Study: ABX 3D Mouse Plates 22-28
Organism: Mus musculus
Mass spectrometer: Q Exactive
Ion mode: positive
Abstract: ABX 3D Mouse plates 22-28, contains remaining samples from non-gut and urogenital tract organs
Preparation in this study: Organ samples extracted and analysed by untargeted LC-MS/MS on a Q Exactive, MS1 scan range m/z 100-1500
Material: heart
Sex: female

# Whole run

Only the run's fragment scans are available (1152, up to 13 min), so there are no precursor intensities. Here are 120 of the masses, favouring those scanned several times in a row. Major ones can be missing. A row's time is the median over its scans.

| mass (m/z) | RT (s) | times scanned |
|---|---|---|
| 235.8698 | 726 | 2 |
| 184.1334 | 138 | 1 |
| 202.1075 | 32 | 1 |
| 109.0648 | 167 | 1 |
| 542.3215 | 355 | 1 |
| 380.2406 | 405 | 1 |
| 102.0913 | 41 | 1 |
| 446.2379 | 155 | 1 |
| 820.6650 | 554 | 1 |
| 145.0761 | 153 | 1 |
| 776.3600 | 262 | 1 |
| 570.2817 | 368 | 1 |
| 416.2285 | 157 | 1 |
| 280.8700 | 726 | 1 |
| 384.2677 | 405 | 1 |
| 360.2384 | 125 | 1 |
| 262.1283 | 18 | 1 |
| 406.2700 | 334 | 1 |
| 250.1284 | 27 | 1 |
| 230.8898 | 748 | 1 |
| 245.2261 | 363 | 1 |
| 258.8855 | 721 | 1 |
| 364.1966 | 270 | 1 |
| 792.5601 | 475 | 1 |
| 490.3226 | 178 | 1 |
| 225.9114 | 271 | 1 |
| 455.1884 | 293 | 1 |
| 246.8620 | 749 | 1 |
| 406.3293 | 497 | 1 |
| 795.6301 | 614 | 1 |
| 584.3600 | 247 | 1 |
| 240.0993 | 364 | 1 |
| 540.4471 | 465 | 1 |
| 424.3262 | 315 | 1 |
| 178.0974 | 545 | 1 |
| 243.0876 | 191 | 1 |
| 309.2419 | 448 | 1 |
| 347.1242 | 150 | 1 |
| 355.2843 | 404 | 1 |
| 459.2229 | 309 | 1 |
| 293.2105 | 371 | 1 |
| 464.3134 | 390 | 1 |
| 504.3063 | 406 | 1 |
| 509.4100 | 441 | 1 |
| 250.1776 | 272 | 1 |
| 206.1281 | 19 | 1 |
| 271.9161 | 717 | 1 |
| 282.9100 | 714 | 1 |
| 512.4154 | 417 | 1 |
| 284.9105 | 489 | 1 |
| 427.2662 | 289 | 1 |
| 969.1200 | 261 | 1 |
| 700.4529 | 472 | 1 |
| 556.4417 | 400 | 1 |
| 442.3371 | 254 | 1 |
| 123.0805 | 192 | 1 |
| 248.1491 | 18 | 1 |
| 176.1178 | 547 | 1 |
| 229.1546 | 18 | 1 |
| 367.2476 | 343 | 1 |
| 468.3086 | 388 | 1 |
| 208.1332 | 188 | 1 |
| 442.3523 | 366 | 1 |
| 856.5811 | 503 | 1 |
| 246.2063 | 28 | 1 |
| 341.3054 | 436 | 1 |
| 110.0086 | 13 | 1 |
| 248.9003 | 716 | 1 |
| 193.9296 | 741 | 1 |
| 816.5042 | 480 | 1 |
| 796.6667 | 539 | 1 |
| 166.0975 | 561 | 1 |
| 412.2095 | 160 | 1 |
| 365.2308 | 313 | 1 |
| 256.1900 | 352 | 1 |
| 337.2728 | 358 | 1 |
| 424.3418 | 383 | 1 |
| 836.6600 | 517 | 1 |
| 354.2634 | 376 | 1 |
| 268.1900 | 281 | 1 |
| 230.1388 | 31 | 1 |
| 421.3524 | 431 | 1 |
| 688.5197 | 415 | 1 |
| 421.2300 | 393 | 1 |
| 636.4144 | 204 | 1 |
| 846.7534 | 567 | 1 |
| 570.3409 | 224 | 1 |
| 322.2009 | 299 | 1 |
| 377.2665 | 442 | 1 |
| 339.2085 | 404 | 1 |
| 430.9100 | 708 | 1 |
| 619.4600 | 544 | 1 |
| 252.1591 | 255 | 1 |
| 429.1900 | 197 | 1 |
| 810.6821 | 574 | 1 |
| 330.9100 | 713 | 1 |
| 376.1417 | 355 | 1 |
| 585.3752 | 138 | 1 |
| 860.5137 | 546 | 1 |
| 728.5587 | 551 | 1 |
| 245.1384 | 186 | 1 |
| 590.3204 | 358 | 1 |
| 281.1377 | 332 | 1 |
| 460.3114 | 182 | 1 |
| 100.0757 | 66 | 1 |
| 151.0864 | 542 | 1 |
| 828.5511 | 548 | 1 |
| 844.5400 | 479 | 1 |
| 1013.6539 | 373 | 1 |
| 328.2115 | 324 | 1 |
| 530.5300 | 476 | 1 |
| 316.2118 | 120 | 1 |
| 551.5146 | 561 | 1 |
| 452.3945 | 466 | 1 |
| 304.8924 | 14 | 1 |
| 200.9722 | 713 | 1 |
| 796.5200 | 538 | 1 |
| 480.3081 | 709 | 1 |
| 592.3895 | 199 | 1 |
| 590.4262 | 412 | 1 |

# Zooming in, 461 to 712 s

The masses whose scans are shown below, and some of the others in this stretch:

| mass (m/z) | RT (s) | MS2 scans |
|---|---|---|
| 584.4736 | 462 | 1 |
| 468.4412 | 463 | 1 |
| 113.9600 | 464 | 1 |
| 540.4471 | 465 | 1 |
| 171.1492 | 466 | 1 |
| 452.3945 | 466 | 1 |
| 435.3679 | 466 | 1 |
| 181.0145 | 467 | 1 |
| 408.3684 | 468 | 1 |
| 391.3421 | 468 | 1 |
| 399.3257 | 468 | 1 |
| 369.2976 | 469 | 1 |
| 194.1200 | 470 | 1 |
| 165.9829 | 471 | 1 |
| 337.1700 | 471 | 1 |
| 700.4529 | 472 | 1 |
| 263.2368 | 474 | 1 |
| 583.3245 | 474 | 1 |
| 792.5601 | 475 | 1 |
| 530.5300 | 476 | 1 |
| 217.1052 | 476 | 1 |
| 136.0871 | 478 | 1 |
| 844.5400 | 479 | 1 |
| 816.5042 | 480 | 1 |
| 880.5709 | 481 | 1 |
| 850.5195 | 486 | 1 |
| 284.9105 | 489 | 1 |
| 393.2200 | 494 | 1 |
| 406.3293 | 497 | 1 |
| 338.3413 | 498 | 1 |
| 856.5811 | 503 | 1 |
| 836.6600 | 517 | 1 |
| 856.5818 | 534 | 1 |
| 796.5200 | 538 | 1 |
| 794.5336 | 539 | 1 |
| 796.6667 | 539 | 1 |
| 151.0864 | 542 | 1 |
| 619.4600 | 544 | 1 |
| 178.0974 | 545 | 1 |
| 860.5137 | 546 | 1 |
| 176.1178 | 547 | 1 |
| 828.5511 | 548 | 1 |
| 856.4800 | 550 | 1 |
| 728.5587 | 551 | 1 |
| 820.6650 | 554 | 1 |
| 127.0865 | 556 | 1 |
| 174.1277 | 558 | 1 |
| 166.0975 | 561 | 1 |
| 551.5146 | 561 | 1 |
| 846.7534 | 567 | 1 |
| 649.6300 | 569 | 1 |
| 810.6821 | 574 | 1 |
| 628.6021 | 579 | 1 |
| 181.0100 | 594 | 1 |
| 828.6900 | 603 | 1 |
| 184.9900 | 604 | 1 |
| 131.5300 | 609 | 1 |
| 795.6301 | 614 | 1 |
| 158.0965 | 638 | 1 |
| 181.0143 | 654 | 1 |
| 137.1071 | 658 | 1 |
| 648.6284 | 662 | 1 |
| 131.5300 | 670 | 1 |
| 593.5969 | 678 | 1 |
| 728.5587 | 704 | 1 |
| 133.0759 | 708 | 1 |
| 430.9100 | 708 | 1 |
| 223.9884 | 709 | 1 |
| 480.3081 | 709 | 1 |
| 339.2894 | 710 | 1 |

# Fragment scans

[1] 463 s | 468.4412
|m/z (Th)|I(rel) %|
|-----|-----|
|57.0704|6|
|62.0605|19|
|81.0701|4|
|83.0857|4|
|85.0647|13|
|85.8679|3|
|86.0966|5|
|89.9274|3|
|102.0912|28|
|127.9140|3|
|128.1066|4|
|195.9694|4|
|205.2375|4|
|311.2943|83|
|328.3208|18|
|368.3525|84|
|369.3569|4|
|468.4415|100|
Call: [M+H]+ of C29H57NO3; probably CCCCCCCCCCCCCCCCCC(=O)OCCN1C(C)(C)CC(O)CC1(C)C or a near isomer. Confidence 0.71. Likely class: Fatty Acyls.
Annotated peaks: 468.4415 C29H58NO3+ precursor | 368.3525 C23H46NO2+ | 328.3208 C20H42NO2+ | 311.2943 C20H39O2+ | 128.1066 C7H14NO+ | 102.0912 C5H12NO+ | 86.0966 C5H12N+ | 85.0647 C5H9O+ | 83.0857 C6H11+ | 81.0701 C6H9+ | 62.0605 C2H8NO+ | 57.0704 C4H9+

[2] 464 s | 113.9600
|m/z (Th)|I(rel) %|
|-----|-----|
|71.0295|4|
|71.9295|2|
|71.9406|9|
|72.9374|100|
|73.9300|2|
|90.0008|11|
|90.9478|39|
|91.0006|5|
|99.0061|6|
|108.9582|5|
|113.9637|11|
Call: Likely inorganic or metal-containing ion. Confidence 0.80.

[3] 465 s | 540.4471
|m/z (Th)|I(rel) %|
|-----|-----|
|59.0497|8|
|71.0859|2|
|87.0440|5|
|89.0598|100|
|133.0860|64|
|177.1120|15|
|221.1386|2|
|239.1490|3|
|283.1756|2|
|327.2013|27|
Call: Tentatively CCCCCCCCCCCCCCOCCOCCOCCOCCOCCOCCOCCO or a related isomer (C28H58O8, [M+NH4]+). Confidence 0.60.
Annotated peaks: 327.2013 C14H31O8+ | 87.0440 C4H7O2+ | 59.0497 C3H7O+

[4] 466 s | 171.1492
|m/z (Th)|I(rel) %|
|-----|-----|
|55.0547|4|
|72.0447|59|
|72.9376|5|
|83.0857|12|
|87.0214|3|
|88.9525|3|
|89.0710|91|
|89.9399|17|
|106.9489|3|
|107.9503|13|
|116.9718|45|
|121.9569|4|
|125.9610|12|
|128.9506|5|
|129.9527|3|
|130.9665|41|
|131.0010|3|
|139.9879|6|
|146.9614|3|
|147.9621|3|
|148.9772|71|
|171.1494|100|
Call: Tentatively 3-Cyclohexyl-1,1-dimethylurea, CN(C)C(=O)NC1CCCCC1 or a related isomer (C9H18N2O, [M+H]+).

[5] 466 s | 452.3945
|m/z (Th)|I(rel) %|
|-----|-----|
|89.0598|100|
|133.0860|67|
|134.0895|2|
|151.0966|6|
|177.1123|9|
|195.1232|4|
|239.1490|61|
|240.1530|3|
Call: [M+NH4]+ of C24H50O6; probably CCCCCCCCCCCCCCOCCOCCOCCOCCOCCO or a near isomer. Confidence 0.75.
Annotated peaks: 239.1490 C10H23O6+ | 195.1232 C8H19O5+ | 151.0966 C6H15O4+

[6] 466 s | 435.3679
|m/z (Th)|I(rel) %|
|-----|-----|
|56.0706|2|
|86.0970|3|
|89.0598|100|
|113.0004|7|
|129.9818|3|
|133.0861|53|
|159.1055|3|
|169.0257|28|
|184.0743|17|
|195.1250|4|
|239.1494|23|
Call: Elutes with scan 5, and together they fit one molecule, C24H50O6, as [M+NH4]+ there and [M+H]+ here. Tentatively CCCCCCCCCCCCCCOCCOCCOCCOCCOCCO or a related isomer (C24H50O6, [M+H]+). Confidence 0.50. Likely class: Organooxygen compounds.
Annotated peaks: 239.1494 C10H23O6+

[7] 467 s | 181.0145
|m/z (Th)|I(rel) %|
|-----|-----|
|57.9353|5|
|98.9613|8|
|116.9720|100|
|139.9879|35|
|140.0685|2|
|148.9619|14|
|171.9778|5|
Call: Likely inorganic or metal-containing ion. Confidence 0.80.

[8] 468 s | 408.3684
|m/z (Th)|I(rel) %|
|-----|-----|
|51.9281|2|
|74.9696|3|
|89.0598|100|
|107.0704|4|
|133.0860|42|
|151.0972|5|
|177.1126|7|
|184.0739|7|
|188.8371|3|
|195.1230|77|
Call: Tentatively 2-[2-[2-(2-tetradecoxyethoxy)ethoxy]ethoxy]ethanol, CCCCCCCCCCCCCCOCCOCCOCCOCCO or a related isomer (C22H46O5, [M+NH4]+). Confidence 0.64. Likely class: Organooxygen compounds.
Annotated peaks: 195.1230 C8H19O5+ | 151.0972 C6H15O4+ | 107.0704 C4H11O3+

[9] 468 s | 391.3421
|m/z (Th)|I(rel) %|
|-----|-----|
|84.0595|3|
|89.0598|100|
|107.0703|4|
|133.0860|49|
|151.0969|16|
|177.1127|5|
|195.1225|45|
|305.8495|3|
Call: Appears at about the same time as scan 8, and the two masses fit one molecule, C22H46O5, as [M+NH4]+ there and [M+H]+ here. [M+H]+ of C22H46O5; probably 2-[2-[2-(2-tetradecoxyethoxy)ethoxy]ethoxy]ethanol, CCCCCCCCCCCCCCOCCOCCOCCOCCO or a near isomer. Confidence 0.72.
Annotated peaks: 195.1225 C8H19O5+ | 151.0969 C6H15O4+ | 107.0703 C4H11O3+

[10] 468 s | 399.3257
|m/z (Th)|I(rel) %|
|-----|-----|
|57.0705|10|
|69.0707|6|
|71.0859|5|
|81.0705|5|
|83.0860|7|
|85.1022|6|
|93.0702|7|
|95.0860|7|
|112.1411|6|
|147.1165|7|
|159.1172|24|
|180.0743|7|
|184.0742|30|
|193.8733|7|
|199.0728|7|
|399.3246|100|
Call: Fragments with one fitting formula: 159.1172 C12H15+, 147.1165 C11H15+, 95.0860 C7H11+, 93.0702 C7H9+, 83.0860 C6H11+, 81.0705 C6H9+, 71.0859 C5H11+, 57.0705 C4H9+.

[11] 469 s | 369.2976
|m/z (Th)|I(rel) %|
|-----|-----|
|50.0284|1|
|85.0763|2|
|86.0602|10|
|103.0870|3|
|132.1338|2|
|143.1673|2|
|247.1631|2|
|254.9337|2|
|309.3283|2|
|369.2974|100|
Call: Best ion formula, uncertain: C20H42NaO4+. Another ion of the same compound would help confirm this.

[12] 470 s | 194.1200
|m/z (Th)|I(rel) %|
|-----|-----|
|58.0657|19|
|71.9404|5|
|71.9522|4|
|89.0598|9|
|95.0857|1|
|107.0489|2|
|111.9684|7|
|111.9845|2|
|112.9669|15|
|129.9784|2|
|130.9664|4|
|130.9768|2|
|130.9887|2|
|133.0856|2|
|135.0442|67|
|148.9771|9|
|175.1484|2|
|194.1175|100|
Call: Likely formula C11H15NO2 ([M+H]+, ion C11H16NO2+). Confidence 0.85.
Ranked candidates for C11H15NO2 [M+H]+: Butyl 4-aminobenzoate, CCCCOC(=O)c1ccc(N)cc1 0.34 | pentyl pyridine-4-carboxylate, CCCCCOC(=O)c1ccncc1 0.04 | other 0.62
Annotated peaks: 194.1175 C11H16NO2+ precursor | 135.0442 C8H7O2+ (loss of C3H9N) | 58.0657 C3H8N+

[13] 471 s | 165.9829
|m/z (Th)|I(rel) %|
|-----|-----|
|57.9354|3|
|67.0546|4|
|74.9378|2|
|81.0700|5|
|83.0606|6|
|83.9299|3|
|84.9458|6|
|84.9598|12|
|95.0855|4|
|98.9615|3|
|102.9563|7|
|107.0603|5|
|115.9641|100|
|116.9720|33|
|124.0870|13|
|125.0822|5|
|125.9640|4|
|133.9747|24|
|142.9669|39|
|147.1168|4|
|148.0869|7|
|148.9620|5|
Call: Likely inorganic or metal-containing ion. Confidence 0.80.

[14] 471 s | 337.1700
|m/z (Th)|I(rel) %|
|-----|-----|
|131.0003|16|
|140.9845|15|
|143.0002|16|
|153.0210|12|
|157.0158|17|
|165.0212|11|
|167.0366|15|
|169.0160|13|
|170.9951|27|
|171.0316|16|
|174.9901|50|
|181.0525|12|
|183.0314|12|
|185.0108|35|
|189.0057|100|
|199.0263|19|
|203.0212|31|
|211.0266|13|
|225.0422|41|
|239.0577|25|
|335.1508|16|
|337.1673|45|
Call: Probably not a sample metabolite as such: nickel adduct ion, NiC15H35O2S+. Confidence 0.66.

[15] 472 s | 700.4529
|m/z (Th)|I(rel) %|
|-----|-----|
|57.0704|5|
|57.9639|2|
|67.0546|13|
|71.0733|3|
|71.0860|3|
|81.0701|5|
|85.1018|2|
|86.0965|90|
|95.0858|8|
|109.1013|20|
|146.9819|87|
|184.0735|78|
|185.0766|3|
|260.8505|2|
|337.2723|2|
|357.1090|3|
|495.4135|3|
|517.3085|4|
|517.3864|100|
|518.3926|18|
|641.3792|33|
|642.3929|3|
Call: Tentatively the lipid PC 27:1;O (C35H68NO9P, [M+Na]+). Confidence 0.62.
Annotated peaks: 641.3792 C32H59NaO9P+ (loss of C3H9N) | 517.3864 C30H54NaO5+ | 146.9819 C2H5NaO4P+ | 109.1013 C8H13+ | 95.0858 C7H11+ | 86.0965 C5H12N+ | 81.0701 C6H9+ | 67.0546 C5H7+ | 57.0704 C4H9+

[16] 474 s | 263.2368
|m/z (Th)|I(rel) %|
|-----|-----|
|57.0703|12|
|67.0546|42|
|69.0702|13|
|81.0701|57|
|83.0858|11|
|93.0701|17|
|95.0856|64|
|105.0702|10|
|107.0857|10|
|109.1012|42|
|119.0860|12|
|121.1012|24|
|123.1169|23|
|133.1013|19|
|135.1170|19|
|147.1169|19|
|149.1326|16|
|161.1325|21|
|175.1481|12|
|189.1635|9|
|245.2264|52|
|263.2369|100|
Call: Composition C18H31O+; not identified further. Confidence 1.00.
Annotated peaks: 263.2369 C18H31O+ precursor | 245.2264 C18H29+ (loss of H2O) | 189.1635 C14H21+ (loss of C4H10O) | 175.1481 C13H19+ (loss of C5H12O) | 161.1325 C12H17+ | 149.1326 C11H17+ | 147.1169 C11H15+ | 135.1170 C10H15+ | 133.1013 C10H13+ | 123.1169 C9H15+ | 121.1012 C9H13+ | 119.0860 C9H11+ | 109.1012 C8H13+ | 107.0857 C8H11+ | 105.0702 C8H9+ | 95.0856 C7H11+ | 93.0701 C7H9+ | 83.0858 C6H11+ | 81.0701 C6H9+ | 69.0702 C5H9+ | 67.0546 C5H7+ | 57.0703 C4H9+

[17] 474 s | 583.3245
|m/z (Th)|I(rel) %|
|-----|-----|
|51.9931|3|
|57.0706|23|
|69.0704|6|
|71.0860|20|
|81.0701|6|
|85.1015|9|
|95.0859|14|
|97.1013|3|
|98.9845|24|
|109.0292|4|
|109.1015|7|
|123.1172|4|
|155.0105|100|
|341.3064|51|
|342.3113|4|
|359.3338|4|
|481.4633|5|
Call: Likely the lipid LPI 18:0 (C27H53O12P, [M+H-H2O]+). Confidence 0.82.
Annotated peaks: 341.3064 C21H41O3+ | 155.0105 C3H8O5P+ | 109.1015 C8H13+ | 98.9845 H4O4P+ | 95.0859 C7H11+ | 85.1015 C6H13+ | 81.0701 C6H9+ | 71.0860 C5H11+ | 69.0704 C5H9+ | 57.0706 C4H9+

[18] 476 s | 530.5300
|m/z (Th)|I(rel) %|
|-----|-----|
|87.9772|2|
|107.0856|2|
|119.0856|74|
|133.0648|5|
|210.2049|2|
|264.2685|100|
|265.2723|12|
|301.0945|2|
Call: Best ion formula, uncertain: C36H68NO+. Confidence 0.79.
Annotated peaks: 264.2685 C18H34N+ | 133.0648 C9H9O+ | 119.0856 C9H11+

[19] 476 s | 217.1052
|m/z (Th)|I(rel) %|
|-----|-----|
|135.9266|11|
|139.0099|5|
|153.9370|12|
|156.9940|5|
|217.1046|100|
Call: Likely inorganic or metal-containing ion. A better scan would help confirm this. Confidence 0.78.

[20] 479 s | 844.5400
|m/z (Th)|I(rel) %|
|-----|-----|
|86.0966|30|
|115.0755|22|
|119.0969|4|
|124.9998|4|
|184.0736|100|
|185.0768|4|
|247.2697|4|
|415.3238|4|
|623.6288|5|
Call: Fragments with one fitting formula: 115.0755 C6H11O2+, 86.0966 C5H12N+.

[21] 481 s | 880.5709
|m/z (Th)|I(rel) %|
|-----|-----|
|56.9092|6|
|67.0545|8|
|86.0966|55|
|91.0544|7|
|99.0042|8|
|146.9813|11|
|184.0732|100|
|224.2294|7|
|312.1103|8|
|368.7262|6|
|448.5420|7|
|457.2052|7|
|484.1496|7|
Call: Likely formula C48H82NO11P ([M+H]+, ion C48H83NO11P+). Confidence 0.73.
Annotated peaks: 184.0732 C5H15NO4P+ | 91.0544 C7H7+ | 86.0966 C5H12N+ | 67.0545 C5H7+

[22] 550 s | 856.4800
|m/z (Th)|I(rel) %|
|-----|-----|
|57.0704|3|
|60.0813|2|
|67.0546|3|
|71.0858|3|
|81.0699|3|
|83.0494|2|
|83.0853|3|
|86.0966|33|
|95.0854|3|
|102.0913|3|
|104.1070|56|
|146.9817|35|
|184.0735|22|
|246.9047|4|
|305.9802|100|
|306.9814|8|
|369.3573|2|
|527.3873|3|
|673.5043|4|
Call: Fragments with one fitting formula: 104.1070 C5H14NO+, 86.0966 C5H12N+. Possible markers: 104.1070 (choline).

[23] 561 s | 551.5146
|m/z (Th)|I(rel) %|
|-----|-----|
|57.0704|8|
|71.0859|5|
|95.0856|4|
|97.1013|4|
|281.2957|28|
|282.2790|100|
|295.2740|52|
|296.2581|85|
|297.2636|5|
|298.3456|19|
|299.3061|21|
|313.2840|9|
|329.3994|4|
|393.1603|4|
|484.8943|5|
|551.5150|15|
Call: Best ion formula, uncertain: C34H67N2O3+. Confidence 0.84.
Annotated peaks: 551.5150 C34H67N2O3+ precursor | 313.2840 C18H37N2O2+ | 299.3061 C18H39N2O+ | 296.2581 C18H34NO2+ | 295.2740 C18H35N2O+ | 282.2790 C18H36NO+ | 281.2957 C18H37N2+ | 71.0859 C5H11+ | 57.0704 C4H9+

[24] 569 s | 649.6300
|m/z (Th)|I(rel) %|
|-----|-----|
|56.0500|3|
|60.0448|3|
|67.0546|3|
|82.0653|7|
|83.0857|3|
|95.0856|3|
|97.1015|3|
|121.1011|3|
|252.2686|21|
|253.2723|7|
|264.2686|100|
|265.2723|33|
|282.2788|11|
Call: Tentatively the lipid Cer 42:2;O2 (C42H81NO3, [M+H]+). What was isolated is the M+1 isotope of that ion. Confidence 0.56.

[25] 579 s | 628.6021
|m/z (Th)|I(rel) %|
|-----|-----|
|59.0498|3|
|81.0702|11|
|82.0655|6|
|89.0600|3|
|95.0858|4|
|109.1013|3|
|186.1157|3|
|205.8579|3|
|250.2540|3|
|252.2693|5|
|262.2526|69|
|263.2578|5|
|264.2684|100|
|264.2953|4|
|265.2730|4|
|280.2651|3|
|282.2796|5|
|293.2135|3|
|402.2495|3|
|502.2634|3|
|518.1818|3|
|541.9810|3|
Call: Level 3: Cer 42:3;O2 | C42H79NO3 | [M+H-H2O]+. Only the total of carbons and double bonds is known.
Annotated peaks: 282.2796 C18H36NO+ | 264.2684 C18H34N+ | 262.2526 C18H32N+ | 252.2693 C17H34N+ | 95.0858 C7H11+ | 82.0655 C5H8N+ | 81.0702 C6H9+

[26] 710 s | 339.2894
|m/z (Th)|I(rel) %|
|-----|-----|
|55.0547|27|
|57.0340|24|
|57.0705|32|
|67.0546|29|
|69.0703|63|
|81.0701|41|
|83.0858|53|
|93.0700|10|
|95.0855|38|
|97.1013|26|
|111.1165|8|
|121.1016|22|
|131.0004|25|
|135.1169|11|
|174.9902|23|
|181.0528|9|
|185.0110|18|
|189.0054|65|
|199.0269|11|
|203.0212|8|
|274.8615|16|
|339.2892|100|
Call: Composition C21H39O3+; not identified further. Confidence 0.94.
Annotated peaks: 339.2892 C21H39O3+ precursor | 135.1169 C10H15+ | 121.1016 C9H13+ | 111.1165 C8H15+ | 97.1013 C7H13+ | 95.0855 C7H11+ | 93.0700 C7H9+ | 83.0858 C6H11+ | 81.0701 C6H9+ | 69.0703 C5H9+ | 67.0546 C5H7+ | 57.0705 C4H9+ | 57.0340 C3H5O+ | 55.0547 C4H7+

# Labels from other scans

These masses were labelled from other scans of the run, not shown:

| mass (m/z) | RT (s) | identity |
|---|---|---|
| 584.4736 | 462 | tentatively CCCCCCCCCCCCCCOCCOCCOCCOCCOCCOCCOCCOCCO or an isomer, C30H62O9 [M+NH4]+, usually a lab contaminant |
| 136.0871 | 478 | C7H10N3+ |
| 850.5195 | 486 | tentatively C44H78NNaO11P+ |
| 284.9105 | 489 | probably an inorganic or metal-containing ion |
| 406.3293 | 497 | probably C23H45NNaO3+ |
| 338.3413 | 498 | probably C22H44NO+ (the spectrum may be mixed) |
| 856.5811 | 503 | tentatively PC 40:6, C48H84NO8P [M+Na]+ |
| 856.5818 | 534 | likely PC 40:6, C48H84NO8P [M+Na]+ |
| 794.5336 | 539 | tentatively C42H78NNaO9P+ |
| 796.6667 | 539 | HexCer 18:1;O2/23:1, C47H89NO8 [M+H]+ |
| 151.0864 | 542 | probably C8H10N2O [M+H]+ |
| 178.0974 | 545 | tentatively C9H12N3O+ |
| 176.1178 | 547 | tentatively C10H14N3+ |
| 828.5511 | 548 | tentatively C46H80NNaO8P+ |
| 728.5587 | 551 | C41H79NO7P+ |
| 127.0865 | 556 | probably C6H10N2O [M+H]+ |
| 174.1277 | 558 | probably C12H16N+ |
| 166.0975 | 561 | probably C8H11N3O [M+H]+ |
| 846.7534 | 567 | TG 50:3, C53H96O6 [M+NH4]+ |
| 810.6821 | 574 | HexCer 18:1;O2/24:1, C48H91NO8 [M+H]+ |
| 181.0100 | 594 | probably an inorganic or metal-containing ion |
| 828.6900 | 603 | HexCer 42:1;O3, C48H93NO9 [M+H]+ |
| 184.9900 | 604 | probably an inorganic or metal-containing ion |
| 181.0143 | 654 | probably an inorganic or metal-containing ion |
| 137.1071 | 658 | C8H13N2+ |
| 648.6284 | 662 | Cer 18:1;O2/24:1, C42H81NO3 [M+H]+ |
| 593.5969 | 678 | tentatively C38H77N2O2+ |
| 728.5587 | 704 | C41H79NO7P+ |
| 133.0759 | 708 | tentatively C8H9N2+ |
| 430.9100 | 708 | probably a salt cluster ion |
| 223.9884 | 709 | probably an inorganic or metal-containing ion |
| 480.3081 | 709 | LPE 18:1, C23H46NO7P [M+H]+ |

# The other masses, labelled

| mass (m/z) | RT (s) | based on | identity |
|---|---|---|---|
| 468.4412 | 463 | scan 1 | likely CCCCCCCCCCCCCCCCCC(=O)OCCN1C(C)(C)CC(O)CC1(C)C or an isomer, C29H57NO3 [M+H]+, usually a lab contaminant |
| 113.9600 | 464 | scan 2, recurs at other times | probably an inorganic or metal-containing ion (perhaps background, or a peak's tail) |
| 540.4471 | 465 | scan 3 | tentatively CCCCCCCCCCCCCCOCCOCCOCCOCCOCCOCCOCCO or an isomer, C28H58O8 [M+NH4]+, usually a lab contaminant |
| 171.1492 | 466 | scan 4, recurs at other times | tentatively 3-Cyclohexyl-1,1-dimethylurea or an isomer, C9H18N2O [M+H]+ (perhaps background, or a peak's tail) |
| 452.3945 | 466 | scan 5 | likely CCCCCCCCCCCCCCOCCOCCOCCOCCOCCO or an isomer, C24H50O6 [M+NH4]+, usually a lab contaminant |
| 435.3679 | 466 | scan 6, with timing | probably [M+H]+ of the molecule that gives 452.3945 (likely CCCCCCCCCCCCCCOCCOCCOCCOCCOCCO or an isomer), usually a lab contaminant |
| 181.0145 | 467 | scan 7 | probably an inorganic or metal-containing ion |
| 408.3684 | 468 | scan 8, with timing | probably [M+NH4]+ of the molecule that gives 391.3421 (C22H46O5), usually a lab contaminant |
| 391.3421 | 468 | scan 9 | likely 2-[2-[2-(2-tetradecoxyethoxy)ethoxy]ethoxy]ethanol or an isomer, C22H46O5 [M+H]+, usually a lab contaminant |
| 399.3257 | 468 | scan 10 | not assigned |
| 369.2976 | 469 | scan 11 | tentatively C20H42NaO4+ |
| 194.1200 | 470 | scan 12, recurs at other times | probably C11H15NO2 [M+H]+ (perhaps background, or a peak's tail) |
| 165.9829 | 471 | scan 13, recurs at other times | probably an inorganic or metal-containing ion (perhaps background, or a peak's tail) |
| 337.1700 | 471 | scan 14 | probably a nickel adduct ion |
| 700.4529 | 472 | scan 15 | tentatively PC 27:1;O, C35H68NO9P [M+Na]+ |
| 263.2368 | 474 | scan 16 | C18H31O+ |
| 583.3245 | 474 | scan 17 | likely LPI 18:0, C27H53O12P [M+H-H2O]+ |
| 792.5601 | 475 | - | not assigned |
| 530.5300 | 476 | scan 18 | tentatively C36H68NO+ |
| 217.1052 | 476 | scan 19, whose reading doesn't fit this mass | not assigned |
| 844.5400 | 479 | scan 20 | not assigned |
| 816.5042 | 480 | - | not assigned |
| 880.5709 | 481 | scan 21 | probably C48H82NO11P [M+H]+ |
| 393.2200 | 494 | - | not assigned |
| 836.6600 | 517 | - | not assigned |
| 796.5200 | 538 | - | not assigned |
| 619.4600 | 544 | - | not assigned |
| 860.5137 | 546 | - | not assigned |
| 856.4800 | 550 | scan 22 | not assigned |
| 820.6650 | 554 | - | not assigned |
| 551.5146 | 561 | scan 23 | tentatively C34H67N2O3+ |
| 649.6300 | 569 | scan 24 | perhaps an isotope peak of C42H82NO3+ |
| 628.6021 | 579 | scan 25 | Cer 42:3;O2, C42H79NO3 [M+H-H2O]+ |
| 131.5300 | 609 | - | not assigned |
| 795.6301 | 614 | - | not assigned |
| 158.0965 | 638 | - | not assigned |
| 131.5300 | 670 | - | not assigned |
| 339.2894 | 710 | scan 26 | C21H39O3+ |

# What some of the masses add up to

- At 466 s, 2 masses probably come from one molecule, likely CCCCCCCCCCCCCCOCCOCCOCCOCCOCCO or an isomer (C24H50O6), usually a lab contaminant: 452.3945 [M+NH4]+ and 435.3679 [M+H]+.
- At 468 s, 2 masses probably come from one molecule, likely 2-[2-[2-(2-tetradecoxyethoxy)ethoxy]ethoxy]ethanol or an isomer (C22H46O5), usually a lab contaminant: 391.3421 [M+H]+ and 408.3684 [M+NH4]+.